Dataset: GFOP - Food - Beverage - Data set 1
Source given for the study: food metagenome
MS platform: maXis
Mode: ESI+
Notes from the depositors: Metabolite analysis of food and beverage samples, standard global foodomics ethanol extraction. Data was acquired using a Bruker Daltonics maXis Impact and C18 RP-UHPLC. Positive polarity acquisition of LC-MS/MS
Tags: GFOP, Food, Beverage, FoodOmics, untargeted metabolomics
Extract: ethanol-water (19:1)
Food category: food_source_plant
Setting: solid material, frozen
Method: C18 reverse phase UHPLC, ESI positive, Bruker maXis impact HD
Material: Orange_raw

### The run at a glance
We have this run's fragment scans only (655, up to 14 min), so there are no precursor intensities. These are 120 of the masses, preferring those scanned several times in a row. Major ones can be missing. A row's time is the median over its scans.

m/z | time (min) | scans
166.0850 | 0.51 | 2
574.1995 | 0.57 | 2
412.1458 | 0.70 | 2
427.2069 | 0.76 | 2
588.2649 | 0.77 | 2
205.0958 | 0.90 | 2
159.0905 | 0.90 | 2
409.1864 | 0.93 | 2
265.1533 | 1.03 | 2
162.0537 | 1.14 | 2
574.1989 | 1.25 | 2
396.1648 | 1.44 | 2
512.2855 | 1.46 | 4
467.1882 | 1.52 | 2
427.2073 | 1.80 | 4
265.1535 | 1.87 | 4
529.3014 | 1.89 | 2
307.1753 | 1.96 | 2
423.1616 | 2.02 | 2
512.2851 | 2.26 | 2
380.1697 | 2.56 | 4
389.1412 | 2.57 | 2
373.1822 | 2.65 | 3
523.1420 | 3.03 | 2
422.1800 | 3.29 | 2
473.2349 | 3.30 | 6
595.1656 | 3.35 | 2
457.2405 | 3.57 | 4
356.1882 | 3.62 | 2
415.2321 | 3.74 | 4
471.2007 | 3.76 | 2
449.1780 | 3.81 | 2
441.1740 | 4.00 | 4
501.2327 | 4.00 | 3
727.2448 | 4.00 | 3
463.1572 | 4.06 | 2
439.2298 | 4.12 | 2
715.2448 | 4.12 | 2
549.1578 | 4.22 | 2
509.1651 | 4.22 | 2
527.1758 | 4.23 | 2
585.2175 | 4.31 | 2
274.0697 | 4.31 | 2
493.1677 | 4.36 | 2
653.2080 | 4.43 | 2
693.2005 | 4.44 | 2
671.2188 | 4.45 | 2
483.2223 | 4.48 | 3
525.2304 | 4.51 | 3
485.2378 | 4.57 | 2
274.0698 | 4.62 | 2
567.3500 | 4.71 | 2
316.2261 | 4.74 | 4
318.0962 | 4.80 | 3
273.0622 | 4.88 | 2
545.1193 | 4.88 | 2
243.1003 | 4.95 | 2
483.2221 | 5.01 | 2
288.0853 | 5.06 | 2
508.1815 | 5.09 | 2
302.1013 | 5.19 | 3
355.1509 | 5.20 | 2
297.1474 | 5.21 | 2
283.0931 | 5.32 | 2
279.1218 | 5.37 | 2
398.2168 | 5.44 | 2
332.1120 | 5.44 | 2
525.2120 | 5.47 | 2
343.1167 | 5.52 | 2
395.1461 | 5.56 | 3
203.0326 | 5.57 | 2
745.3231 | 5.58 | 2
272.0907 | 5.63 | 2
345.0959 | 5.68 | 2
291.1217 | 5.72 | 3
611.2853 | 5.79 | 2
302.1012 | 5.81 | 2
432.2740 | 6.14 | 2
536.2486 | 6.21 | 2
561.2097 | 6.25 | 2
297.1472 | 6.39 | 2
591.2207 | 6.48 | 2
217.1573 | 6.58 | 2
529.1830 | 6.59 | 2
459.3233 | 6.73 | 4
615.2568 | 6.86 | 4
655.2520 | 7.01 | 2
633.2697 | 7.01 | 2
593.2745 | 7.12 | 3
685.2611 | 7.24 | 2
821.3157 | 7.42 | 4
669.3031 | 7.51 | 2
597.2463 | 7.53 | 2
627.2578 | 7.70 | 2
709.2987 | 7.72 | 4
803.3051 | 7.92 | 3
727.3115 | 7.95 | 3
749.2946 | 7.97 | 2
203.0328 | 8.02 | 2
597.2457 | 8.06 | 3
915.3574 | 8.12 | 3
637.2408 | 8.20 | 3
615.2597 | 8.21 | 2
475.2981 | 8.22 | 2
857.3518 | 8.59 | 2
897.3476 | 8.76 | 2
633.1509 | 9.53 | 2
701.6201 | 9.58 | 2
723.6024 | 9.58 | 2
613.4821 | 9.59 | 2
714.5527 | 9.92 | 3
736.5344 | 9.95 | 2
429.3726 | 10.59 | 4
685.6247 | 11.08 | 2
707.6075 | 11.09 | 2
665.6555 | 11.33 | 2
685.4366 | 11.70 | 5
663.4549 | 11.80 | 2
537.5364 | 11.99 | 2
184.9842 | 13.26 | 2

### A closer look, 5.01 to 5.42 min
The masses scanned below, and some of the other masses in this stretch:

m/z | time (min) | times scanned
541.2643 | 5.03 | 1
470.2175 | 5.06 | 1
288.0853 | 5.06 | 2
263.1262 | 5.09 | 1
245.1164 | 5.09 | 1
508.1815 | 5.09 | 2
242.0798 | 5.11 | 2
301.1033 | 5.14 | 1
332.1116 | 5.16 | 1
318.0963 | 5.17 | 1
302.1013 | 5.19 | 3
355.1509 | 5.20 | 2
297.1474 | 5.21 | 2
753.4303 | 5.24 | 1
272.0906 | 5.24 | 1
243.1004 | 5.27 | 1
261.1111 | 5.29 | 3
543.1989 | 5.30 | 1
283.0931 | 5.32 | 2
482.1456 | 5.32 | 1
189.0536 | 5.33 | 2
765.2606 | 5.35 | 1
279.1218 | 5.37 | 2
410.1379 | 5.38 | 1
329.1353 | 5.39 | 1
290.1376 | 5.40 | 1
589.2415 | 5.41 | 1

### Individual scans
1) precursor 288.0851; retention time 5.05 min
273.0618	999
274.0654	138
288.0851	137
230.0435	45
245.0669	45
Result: Ion C15H14NO5+, likely [M+H]+ of C15H13NO5; structure open.
Fragment ions: 288.0851 C15H14NO5+ (precursor); 230.0435 C12H8NO4+ (C3H6O lost)

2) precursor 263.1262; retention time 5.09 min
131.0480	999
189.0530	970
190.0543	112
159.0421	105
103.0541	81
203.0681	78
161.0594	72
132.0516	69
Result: Ion C15H19O4+, likely [M+H]+ of C15H18O4; structure open.
Fragment ions: 203.0681 C12H11O3+ (C3H8O lost); 189.0530 C11H9O3+ (C4H10O lost); 161.0594 C10H9O2+ (C5H10O2 lost); 159.0421 C10H7O2+ (C5H12O2 lost); 131.0480 C9H7O+ (C6H12O3 lost); 103.0541 C8H7+ (C7H12O4 lost)
Structure candidates for C15H18O4 [M+H]+, most likely first: Osthol, COc1ccc2ccc(=O)oc2c1CCC(C)(C)O (10%); COc1ccc2ccc(=O)oc2c1CC(O)C(C)C (in silico) (7%); none of these (83%)

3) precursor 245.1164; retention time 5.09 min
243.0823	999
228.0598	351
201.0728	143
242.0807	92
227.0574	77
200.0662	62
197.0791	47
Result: The ion is C15H17O3+. This ion alone may not settle the call. Some main peaks are unassigned, so the spectrum may be mixed.

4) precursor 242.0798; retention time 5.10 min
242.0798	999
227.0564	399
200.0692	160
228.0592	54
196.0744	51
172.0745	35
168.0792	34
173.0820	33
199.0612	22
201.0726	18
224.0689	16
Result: Ion C14H12NO3+, likely [M+H]+ of C14H11NO3; structure open. Likely class: Quinolines and derivatives.
Fragment ions: 242.0798 C14H12NO3+ (precursor); 224.0689 C14H10NO2+ (H2O lost); 200.0692 C12H10NO2+ (C2H2O lost); 196.0744 C13H10NO+ (CH2O2 lost); 172.0745 C11H10NO+ (C3H2O2 lost); 168.0792 C12H10N+ (C2H2O3 lost)
Structure candidates for C14H11NO3 [M+H]+, most likely first: 1,3-dihydroxy-N-methylacridone, Cn1c2ccccc2c(=O)c2c(O)cc(O)cc21 (49%); 3,8-dihydroxy-5-methylphenanthridin-6-one, Cn1c(=O)c2cc(O)ccc2c2ccc(O)cc21 (6%); 1,3-dihydroxy-8-methyl-10H-acridin-9-one, Cc1cccc2[nH]c3cc(O)cc(O)c3c(=O)c12 (5%); none of these (40%)

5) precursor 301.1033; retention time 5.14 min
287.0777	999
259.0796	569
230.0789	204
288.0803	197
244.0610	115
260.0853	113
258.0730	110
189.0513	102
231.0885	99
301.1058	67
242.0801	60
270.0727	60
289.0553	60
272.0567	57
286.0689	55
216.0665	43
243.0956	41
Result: The ion is C15H18NaO5+. This ion alone may not settle the call. Some main peaks are unassigned, so the spectrum may be mixed.

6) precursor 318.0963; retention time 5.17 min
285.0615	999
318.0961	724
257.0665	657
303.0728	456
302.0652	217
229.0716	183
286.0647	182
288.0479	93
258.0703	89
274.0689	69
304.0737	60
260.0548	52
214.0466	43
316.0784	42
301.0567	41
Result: Ion C16H16NO6+, likely [M+H]+ of C16H15NO6; structure open. Likely class: Quinolines and derivatives.
Fragment ions: 318.0961 C16H16NO6+ (precursor); 302.0652 C15H12NO6+ (CH4 lost); 288.0479 C14H10NO6+ (C2H6 lost); 274.0689 C14H12NO5+ (C2H4O lost); 260.0548 C13H10NO5+ (C3H6O lost); 214.0466 C12H8NO3+ (C4H8O3 lost)

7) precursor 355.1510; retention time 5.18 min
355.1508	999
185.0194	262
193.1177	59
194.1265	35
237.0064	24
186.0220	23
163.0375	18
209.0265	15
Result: [M+Na]+ of C19H24O5; best candidate, uncertain: Marmin, CC(=CCOc1ccc2ccc(=O)oc2c1)CCC(O)C(C)(C)O. Likely class: Coumarins and derivatives.
Fragment ions: 355.1508 C19H24NaO5+ (precursor); 193.1177 C10H18NaO2+ (C9H6O3 lost); 185.0194 C9H6NaO3+ (C10H18O2 lost); 163.0375 C9H7O3+ (C10H17NaO2 lost)
Structure candidates for C19H24O5 [M+Na]+, most likely first: Marmin, CC(=CCOc1ccc2ccc(=O)oc2c1)CCC(O)C(C)(C)O (66%); none of these (34%)

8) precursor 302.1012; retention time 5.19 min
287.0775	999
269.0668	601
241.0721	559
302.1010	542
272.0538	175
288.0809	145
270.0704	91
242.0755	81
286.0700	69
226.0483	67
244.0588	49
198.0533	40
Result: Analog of 2-hydroxy-1,3-dimethoxy-10-methylacridin-9-one (COc1cc2c(c(OC)c1O)c(=O)c1ccccc1n2C); mass difference +15.9949, +O. 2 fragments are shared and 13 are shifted. That gives C16H15NO5 ([M+H]+). Suggests an extra oxygen (hydroxylated or oxidized form). Treat the relationship as a lead only.
Fragment ions: 302.1010 C16H16NO5+ (precursor); 286.0700 C15H12NO5+ (CH4 lost); 272.0538 C14H10NO5+ (C2H6 lost); 244.0588 C13H10NO4+ (C3H6O lost); 226.0483 C13H8NO3+ (C3H8O2 lost); 198.0533 C12H8NO2+ (C4H8O3 lost)

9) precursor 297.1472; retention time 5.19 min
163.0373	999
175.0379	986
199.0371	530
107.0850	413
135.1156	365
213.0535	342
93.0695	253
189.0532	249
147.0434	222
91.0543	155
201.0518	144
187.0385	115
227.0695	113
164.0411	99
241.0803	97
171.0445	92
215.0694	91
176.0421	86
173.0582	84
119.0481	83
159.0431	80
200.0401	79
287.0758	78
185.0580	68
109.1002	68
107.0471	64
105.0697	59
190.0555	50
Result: The ion is C19H21O3+. Likely class: Prenol lipids.
Fragment ions: 227.0695 C14H11O3+ (C5H10 lost); 215.0694 C13H11O3+ (C6H10 lost); 213.0535 C13H9O3+ (C6H12 lost); 201.0518 C12H9O3+ (C7H12 lost); 199.0371 C12H7O3+ (C7H14 lost); 189.0532 C11H9O3+ (C8H12 lost); 187.0385 C11H7O3+ (C8H14 lost); 185.0580 C12H9O2+ (C7H12O lost); 175.0379 C10H7O3+ (C9H14 lost); 173.0582 C11H9O2+ (C8H12O lost); 163.0373 C9H7O3+ (C10H14 lost); 159.0431 C10H7O2+ (C9H14O lost); 147.0434 C9H7O2+ (C10H14O lost); 135.1156 C10H15+ (C9H6O3 lost); 119.0481 C8H7O+ (C11H14O2 lost); 109.1002 C8H13+ (C11H8O3 lost); 107.0850 C8H11+ (C11H10O3 lost); 107.0471 C7H7O+ (C12H14O2 lost); 105.0697 C8H9+ (C11H12O3 lost); 93.0695 C7H9+; 91.0543 C7H7+

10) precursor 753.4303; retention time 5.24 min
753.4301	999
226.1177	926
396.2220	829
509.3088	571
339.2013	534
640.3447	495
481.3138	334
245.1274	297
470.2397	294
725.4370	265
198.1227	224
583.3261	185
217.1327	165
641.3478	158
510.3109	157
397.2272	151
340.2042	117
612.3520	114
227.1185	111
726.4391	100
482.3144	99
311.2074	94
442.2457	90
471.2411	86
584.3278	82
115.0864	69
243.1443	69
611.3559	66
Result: Ion C38H57N8O8+, likely [M+H]+ of C38H56N8O8; structure open. Likely class: Carboxylic acids and derivatives.
Fragment ions: 753.4301 C38H57N8O8+ (precursor); 442.2457 C28H32N3O2+; 245.1274 C14H17N2O2+; 243.1443 C10H19N4O3+; 226.1177 C10H16N3O3+; 217.1327 C13H17N2O+; 198.1227 C9H16N3O2+; 115.0864 C5H11N2O+

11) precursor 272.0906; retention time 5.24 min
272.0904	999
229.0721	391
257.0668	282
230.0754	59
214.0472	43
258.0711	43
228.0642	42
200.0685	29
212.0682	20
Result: Ion C15H14NO4+, likely [M+H]+ of C15H13NO4; structure open.
Fragment ions: 272.0904 C15H14NO4+ (precursor); 228.0642 C13H10NO3+ (C2H4O lost); 214.0472 C12H8NO3+ (C3H6O lost); 212.0682 C13H10NO2+ (C2H4O2 lost); 200.0685 C12H10NO2+ (C3H4O2 lost)
Structure candidates for C15H13NO4 [M+H]+, most likely first: 6,8-dimethoxy-3-methyl-9H-carbazole-1,4-dione, COc1cc(OC)c2[nH]c3c(c2c1)C(=O)C(C)=CC3=O (10%); 5,7-dimethoxy-3-methyl-9H-carbazole-1,4-dione, COc1cc(OC)c2c3c([nH]c2c1)C(=O)C=C(C)C3=O (7%); 3,6-dimethoxy-2-methyl-9H-carbazole-1,4-dione, COC1=C(C)C(=O)c2[nH]c3ccc(OC)cc3c2C1=O (4%); 8-hydroxy-3,7-dimethoxy-4-methylindeno[1,2-b]pyridin-5-one, COc1cc2c(cc1O)-c1ncc(OC)c(C)c1C2=O (3%); none of these (76%)

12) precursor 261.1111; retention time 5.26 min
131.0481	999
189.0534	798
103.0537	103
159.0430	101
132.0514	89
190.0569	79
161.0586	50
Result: Ion C15H17O4+, likely [M+H]+ of C15H16O4; structure open. Likely class: Coumarins and derivatives.
Fragment ions: 189.0534 C11H9O3+ (C4H8O lost); 161.0586 C10H9O2+ (C5H8O2 lost); 159.0430 C10H7O2+ (C5H10O2 lost); 131.0481 C9H7O+ (C6H10O3 lost); 103.0537 C8H7+ (C7H10O4 lost)
Structure candidates, most likely first: Meranzin, COc1ccc2ccc(=O)oc2c1CC(O)C(C)(C)O as [M+H-H2O]+ (13%); Isomeranzin, COc1ccc2ccc(=O)oc2c1CC(=O)C(C)C as [M+H]+ (9%); Meranzin, COc1ccc2ccc(=O)oc2c1CC1OC1(C)C as [M+H]+ (8%); none of these (70%)

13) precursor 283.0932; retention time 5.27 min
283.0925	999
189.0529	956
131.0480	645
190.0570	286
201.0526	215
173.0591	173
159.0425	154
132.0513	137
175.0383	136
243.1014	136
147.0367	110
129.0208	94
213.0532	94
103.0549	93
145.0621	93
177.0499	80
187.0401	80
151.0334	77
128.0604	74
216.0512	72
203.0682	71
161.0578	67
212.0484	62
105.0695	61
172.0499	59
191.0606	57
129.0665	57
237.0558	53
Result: Ion C15H16NaO4+, likely [M+Na]+ of C15H16O4; structure open. Likely class: Coumarins and derivatives.
Fragment ions: 283.0925 C15H16NaO4+ (precursor); 243.1014 C15H15O3+ (HNaO lost); 213.0532 C13H9O3+; 203.0682 C12H11O3+ (C3H5NaO lost); 201.0526 C12H9O3+ (C3H7NaO lost); 189.0529 C11H9O3+ (C4H7NaO lost); 177.0499 C8H10NaO3+ (C7H6O lost); 175.0383 C10H7O3+ (C5H9NaO lost); 173.0591 C11H9O2+ (C4H7NaO2 lost); 161.0578 C10H9O2+ (C5H7NaO2 lost); 159.0425 C10H7O2+ (C5H9NaO2 lost); 145.0621 C8H10NaO+ (C7H6O3 lost); 131.0480 C9H7O+ (C6H9NaO3 lost); 105.0695 C8H9+ (C7H7NaO4 lost)
Structure candidates for C15H16O4 [M+Na]+, most likely first: Meranzin, COc1ccc2ccc(=O)oc2c1CC1OC1(C)C (26%); Auraptenol, C=C(C)C(O)Cc1c(OC)ccc2ccc(=O)oc12 (18%); Micromarin F, COc1ccc2ccc(=O)oc2c1CC=C(C)CO (7%); 8-(1-hydroxy-3-methylbut-2-en-2-yl)-7-methoxychromen-2-one, COc1ccc2ccc(=O)oc2c1C(CO)=C(C)C (4%); none of these (45%)

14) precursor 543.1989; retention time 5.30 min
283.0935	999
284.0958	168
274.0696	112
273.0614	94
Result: Appears at about the same time as scan 13, and the two masses fit one molecule, C15H16O4, as [M+Na]+ there and [2M+Na]+ here. Tentatively Isomeranzin, COc1ccc2ccc(=O)oc2c1CC(=O)C(C)C or a related isomer (C15H16O4, [2M+Na]+). Likely class: Coumarins and derivatives. This ion alone may not settle the call.

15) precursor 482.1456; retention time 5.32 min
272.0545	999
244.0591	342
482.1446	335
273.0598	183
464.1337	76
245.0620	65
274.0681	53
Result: Ion C25H24NO9+, likely [M+H]+ of C25H23NO9; structure open.
Fragment ions: 482.1446 C25H24NO9+ (precursor); 464.1337 C25H22NO8+ (H2O lost); 274.0681 C14H12NO5+; 272.0545 C14H10NO5+; 244.0591 C13H10NO4+

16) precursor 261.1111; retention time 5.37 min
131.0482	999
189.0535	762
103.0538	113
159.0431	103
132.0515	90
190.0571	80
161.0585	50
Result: Ion C15H17O4+, likely [M+H]+ of C15H16O4; structure open. Likely class: Coumarins and derivatives.
Fragment ions: 189.0535 C11H9O3+ (C4H8O lost); 161.0585 C10H9O2+ (C5H8O2 lost); 159.0431 C10H7O2+ (C5H10O2 lost); 131.0482 C9H7O+ (C6H10O3 lost); 103.0538 C8H7+ (C7H10O4 lost)
Structure candidates, most likely first: Meranzin, COc1ccc2ccc(=O)oc2c1CC(O)C(C)(C)O as [M+H-H2O]+ (13%); Isomeranzin, COc1ccc2ccc(=O)oc2c1CC(=O)C(C)C as [M+H]+ (9%); Meranzin, COc1ccc2ccc(=O)oc2c1CC1OC1(C)C as [M+H]+ (8%); none of these (70%)

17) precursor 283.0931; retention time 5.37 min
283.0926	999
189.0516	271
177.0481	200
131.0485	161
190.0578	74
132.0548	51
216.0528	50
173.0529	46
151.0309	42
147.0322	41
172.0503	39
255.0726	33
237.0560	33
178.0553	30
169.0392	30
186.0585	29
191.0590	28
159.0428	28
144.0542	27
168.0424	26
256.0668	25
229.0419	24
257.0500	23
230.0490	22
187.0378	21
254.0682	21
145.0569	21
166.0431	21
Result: Appears at about the same time as scan 14, and together they fit one molecule, C15H16O4, as [2M+Na]+ there and [M+Na]+ here. That would make the ion C15H16NaO4+.
Fragment ions: 283.0926 C15H16NaO4+ (precursor); 189.0516 C9H10NaO3+ (C6H6O lost); 187.0378 C11H7O3+ (C4H9NaO lost); 159.0428 C10H7O2+ (C5H9NaO2 lost); 131.0485 C9H7O+ (C6H9NaO3 lost)
Structure candidates for C15H16O4 [M+Na]+, most likely first: Micromarin F, COc1ccc2ccc(=O)oc2c1CC=C(C)CO (24%); Auraptenol, C=C(C)C(O)Cc1c(OC)ccc2ccc(=O)oc12 (6%); Citrusal, COc1ccc2ccc(=O)oc2c1CC(C)(C)C=O (4%); none of these (66%)

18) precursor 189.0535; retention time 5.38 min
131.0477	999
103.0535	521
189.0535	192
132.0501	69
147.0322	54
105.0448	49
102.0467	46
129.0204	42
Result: The ion is C11H9O3+. May be an in-source fragment.
Fragment ions: 189.0535 C11H9O3+ (precursor); 131.0477 C9H7O+ (C2H2O2 lost); 103.0535 C8H7+ (C3H2O3 lost)

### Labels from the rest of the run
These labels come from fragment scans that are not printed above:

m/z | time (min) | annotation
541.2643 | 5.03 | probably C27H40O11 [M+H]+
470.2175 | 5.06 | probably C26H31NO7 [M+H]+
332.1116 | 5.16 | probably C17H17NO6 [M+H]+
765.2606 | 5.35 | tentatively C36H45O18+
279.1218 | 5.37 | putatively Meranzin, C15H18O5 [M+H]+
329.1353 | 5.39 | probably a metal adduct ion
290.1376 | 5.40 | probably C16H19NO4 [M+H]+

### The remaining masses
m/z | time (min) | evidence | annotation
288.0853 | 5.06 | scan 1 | probably C15H13NO5 [M+H]+
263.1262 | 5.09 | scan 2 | probably C15H18O4 [M+H]+
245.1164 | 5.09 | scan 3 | probably C15H17O3+ (the spectrum may be mixed)
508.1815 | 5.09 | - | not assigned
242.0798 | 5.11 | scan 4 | probably C14H11NO3 [M+H]+
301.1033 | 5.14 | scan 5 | probably C15H18NaO5+ (the spectrum may be mixed)
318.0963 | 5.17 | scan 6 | probably C16H15NO6 [M+H]+
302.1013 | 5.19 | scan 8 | probably C16H15NO5 [M+H]+
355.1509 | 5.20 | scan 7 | tentatively Marmin, C19H24O5 [M+Na]+
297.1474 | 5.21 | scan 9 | C19H21O3+
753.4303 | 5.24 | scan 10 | probably C38H56N8O8 [M+H]+
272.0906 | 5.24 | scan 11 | probably C15H13NO4 [M+H]+
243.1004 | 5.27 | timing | probably [M+H-H2O]+ of the molecule that gives 543.1989 (tentatively Isomeranzin or an isomer)
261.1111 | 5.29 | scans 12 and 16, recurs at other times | probably C15H16O4 [M+H]+ (perhaps background, or a peak's tail)
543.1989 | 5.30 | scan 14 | tentatively Isomeranzin or an isomer, C15H16O4 [2M+Na]+
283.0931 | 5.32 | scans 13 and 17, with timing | probably [M+Na]+ of the molecule that gives 543.1989 (tentatively Isomeranzin or an isomer)
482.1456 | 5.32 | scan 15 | probably C25H23NO9 [M+H]+
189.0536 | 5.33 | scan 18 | C11H9O3+
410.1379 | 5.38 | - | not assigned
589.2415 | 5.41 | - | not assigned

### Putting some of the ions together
- At 5.30 min, 3 masses probably come from one molecule, tentatively Isomeranzin or an isomer (C15H16O4): 543.1989 [2M+Na]+, 283.0931 [M+Na]+ and 243.1004 [M+H-H2O]+.